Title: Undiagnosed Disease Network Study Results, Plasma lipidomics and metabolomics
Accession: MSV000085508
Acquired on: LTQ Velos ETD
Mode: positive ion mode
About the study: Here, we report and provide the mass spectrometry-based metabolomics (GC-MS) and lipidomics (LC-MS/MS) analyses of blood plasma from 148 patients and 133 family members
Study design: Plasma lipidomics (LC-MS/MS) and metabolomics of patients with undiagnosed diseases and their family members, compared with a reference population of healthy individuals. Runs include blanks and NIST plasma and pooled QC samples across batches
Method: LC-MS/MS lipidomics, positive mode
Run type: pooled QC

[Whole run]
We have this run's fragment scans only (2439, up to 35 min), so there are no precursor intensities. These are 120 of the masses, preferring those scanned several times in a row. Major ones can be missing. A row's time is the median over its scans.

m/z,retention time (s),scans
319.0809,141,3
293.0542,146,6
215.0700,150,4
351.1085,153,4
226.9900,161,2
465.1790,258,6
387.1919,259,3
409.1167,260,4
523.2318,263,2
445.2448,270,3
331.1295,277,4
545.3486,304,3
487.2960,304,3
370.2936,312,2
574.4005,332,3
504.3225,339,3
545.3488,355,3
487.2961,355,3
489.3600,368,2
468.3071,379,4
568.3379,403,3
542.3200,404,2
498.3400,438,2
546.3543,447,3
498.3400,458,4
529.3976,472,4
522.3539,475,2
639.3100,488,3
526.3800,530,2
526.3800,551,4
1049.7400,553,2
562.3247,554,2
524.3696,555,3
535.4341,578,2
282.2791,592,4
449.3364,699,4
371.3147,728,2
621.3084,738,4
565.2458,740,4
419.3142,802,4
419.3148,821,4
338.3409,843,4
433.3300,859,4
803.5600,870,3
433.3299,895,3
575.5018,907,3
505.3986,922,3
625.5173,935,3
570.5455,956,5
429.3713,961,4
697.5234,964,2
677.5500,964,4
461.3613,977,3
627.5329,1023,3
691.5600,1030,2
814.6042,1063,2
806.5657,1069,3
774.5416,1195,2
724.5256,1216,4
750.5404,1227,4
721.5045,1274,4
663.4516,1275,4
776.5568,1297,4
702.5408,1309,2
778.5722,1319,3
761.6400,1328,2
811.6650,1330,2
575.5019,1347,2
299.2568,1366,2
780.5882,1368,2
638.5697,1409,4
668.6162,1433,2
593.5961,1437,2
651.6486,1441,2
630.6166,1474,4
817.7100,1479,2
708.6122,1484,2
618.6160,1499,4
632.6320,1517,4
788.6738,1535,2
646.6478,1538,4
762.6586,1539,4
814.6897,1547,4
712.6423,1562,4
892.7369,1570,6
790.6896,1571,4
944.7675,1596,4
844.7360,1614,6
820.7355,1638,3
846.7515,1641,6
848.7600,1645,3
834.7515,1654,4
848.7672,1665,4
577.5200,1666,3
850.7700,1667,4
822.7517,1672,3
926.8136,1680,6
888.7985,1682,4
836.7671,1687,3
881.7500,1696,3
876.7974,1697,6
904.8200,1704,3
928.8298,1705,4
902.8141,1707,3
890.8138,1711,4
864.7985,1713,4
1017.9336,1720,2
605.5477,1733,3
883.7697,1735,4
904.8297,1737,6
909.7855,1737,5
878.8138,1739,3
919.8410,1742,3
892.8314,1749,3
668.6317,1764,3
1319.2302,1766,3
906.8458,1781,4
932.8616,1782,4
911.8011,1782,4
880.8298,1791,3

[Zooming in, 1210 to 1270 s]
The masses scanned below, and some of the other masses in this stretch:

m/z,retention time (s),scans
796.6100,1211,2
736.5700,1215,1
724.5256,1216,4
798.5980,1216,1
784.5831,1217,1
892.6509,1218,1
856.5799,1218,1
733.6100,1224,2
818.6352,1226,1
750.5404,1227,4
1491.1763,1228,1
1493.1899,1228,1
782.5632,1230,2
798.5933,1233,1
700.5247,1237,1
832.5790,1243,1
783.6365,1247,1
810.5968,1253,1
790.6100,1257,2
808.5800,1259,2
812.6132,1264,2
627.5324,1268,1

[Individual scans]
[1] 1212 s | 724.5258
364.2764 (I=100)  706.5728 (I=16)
A weak lead: PE 36:3, C41H76NO8P, [M+H-H2O]+. This scan alone may not settle the call. (p = 0.64)

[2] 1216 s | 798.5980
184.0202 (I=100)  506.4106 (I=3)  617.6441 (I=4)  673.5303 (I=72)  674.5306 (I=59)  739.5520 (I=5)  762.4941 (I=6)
Best ion formula, uncertain: C45H85NO8P+. This scan alone may not settle the call.

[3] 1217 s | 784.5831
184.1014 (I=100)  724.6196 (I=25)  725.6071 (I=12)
Composition C44H83NO8P+; not identified further. (p = 0.95)

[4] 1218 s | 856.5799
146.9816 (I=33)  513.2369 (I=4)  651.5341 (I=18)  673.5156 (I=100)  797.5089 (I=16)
A weak lead: PC 40:6, C48H84NO8P, [M+Na]+. (p = 0.61).
Peak assignments:
- 146.9816 = C2H5NaO4P+
- 513.2369 = C27H39NaO6P+
- 651.5341 = C43H71O4+
- 797.5089 = C45H75NaO8P+

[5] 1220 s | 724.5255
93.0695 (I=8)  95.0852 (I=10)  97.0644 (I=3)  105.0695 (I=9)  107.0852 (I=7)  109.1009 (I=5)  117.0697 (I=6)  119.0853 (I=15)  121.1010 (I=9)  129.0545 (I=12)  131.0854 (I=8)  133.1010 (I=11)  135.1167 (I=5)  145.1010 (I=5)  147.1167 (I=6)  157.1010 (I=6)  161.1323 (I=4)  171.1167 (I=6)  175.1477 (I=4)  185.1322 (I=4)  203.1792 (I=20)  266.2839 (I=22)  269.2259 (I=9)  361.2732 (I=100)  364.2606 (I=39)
Composition C41H75NO7P+; not identified further. (p = 1.00). Likely class: Glycerophospholipids.
Peak assignments:
- 93.0695 = C7H9+
- 95.0852 = C7H11+
- 105.0695 = C8H9+
- 107.0852 = C8H11+
- 109.1009 = C8H13+
- 117.0697 = C9H9+
- 119.0853 = C9H11+
- 121.1010 = C9H13+
- 129.0545 = C6H9O3+
- 131.0854 = C10H11+
- 133.1010 = C10H13+
- 135.1167 = C10H15+
- 145.1010 = C11H13+
- 147.1167 = C11H15+
- 157.1010 = C12H13+
- 161.1323 = C12H17+
- 171.1167 = C13H15+
- 203.1792 = C15H23+
- 266.2839 = C18H36N+
- 269.2259 = C20H29+
- 361.2732 = C23H37O3+
- 364.2606 = C18H39NO4P+

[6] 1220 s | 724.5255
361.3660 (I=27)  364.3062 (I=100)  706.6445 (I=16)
Best ion formula, uncertain: C41H75NO7P+. This scan alone may not settle the call.

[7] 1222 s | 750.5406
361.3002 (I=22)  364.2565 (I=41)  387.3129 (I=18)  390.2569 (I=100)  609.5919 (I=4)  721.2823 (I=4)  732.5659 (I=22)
Best ion formula, uncertain: C43H77NO7P+. This scan alone may not settle the call.

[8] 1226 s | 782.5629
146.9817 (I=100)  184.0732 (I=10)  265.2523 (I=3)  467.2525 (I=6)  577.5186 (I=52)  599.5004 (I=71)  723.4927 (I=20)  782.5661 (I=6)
Lipid PC 34:1 (C42H82NO8P, [M+Na]+); chains and positions are not fixed. (p = 0.97).
Peak assignments:
- 146.9817 = C2H5NaO4P+
- 467.2525 = C23H41NaO6P+
- 577.5186 = C37H69O4+
- 723.4927 = C39H73NaO8P+
- 782.5661 = C42H82NNaO8P+ (precursor)

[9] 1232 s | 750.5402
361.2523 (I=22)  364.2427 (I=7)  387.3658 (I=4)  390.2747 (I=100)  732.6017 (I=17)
Best ion formula, uncertain: C43H77NO7P+. (p = 0.84).
Peak assignments:
- 361.2523 = C26H33O+
- 390.2747 = C20H41NO4P+

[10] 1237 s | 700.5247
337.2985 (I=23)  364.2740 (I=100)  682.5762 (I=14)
Best ion formula, uncertain: C39H75NO7P+. (p = 0.66)

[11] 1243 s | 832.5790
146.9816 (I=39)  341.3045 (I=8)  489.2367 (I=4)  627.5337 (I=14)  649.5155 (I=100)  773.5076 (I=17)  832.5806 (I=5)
A weak lead: PC 38:4, C46H84NO8P, [M+Na]+. (p = 0.50).
Peak assignments:
- 146.9816 = C2H5NaO4P+
- 341.3045 = C21H41O3+
- 489.2367 = C25H39NaO6P+
- 773.5076 = C43H75NaO8P+
- 832.5806 = C46H84NNaO8P+ (precursor)

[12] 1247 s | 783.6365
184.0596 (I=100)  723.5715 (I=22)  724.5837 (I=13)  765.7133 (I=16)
Best ion formula, uncertain: C45H88N2O6P+. This scan alone may not settle the call.

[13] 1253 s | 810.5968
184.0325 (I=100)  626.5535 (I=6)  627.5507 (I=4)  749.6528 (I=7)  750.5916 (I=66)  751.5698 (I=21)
Composition C46H85NO8P+; not identified further. This scan alone may not settle the call.

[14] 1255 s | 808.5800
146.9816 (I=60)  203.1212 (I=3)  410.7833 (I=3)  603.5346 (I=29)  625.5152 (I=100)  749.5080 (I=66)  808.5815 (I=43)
Best ion formula, uncertain: C44H84NNaO8P+. (p = 0.64).
Peak assignments:
- 146.9816 = C2H5NaO4P+
- 603.5346 = C39H71O4+
- 749.5080 = C41H75NaO8P+
- 808.5815 = C44H84NNaO8P+ (precursor)

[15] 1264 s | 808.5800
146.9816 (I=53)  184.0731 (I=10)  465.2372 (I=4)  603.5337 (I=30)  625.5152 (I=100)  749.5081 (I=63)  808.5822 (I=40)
Best ion formula, uncertain: C44H84NNaO8P+. (p = 0.64).
Peak assignments:
- 146.9816 = C2H5NaO4P+
- 749.5081 = C41H75NaO8P+
- 808.5822 = C44H84NNaO8P+ (precursor)

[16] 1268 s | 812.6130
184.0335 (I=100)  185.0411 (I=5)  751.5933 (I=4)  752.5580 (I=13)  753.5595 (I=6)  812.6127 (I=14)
Composition C46H87NO8P+; not identified further. This scan alone may not settle the call.

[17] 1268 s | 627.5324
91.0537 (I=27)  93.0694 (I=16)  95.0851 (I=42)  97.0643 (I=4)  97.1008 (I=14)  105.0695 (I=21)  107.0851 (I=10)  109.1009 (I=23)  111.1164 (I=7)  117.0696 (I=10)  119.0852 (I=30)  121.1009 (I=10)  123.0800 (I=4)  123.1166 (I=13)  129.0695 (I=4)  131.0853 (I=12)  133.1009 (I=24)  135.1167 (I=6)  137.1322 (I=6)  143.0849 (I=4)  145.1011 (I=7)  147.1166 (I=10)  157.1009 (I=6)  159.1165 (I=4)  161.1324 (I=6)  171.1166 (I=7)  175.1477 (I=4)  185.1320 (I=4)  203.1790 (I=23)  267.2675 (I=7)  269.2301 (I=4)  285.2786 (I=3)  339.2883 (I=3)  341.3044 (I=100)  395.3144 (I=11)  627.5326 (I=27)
Ion C41H71O4+, likely [M+H-H2O]+ of C41H72O5; structure open. (p = 0.95).
Peak assignments:
- 91.0537 = C7H7+
- 93.0694 = C7H9+
- 95.0851 = C7H11+
- 97.0643 = C6H9O+
- 97.1008 = C7H13+
- 105.0695 = C8H9+
- 107.0851 = C8H11+
- 109.1009 = C8H13+
- 111.1164 = C8H15+
- 117.0696 = C9H9+
- 119.0852 = C9H11+
- 121.1009 = C9H13+
- 123.0800 = C8H11O+
- 123.1166 = C9H15+
- 129.0695 = C10H9+
- 131.0853 = C10H11+
- 133.1009 = C10H13+
- 135.1167 = C10H15+
- 137.1322 = C10H17+
- 143.0849 = C11H11+
- 145.1011 = C11H13+
- 147.1166 = C11H15+
- 157.1009 = C12H13+
- 159.1165 = C12H15+
- 161.1324 = C12H17+
- 171.1166 = C13H15+
- 175.1477 = C13H19+
- 203.1790 = C15H23+
- 267.2675 = C18H35O+
- 341.3044 = C21H41O3+
- 395.3144 = C24H43O4+
- 627.5326 = C41H71O4+ (precursor)

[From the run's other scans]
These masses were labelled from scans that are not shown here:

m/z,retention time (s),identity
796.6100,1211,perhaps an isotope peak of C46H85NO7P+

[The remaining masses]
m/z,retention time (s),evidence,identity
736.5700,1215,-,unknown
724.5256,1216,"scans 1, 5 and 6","tentatively PE 36:3, C41H76NO8P [M+H-H2O]+"
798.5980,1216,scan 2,tentatively C45H85NO8P+
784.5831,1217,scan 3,C44H83NO8P+
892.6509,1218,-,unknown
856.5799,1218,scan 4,"tentatively PC 40:6, C48H84NO8P [M+Na]+"
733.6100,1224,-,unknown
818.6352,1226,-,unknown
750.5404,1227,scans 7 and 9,tentatively C43H77NO7P+
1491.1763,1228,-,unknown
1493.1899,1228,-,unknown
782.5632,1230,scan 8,"PC 34:1, C42H82NO8P [M+Na]+"
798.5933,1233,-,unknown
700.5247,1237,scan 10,tentatively C39H75NO7P+
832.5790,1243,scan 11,"tentatively PC 38:4, C46H84NO8P [M+Na]+"
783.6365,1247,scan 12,tentatively C45H88N2O6P+
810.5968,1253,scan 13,probably C46H85NO8P+
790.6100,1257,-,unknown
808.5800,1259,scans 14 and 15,tentatively C44H84NNaO8P+
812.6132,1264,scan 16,probably C46H87NO8P+
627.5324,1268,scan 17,probably C41H72O5 [M+H-H2O]+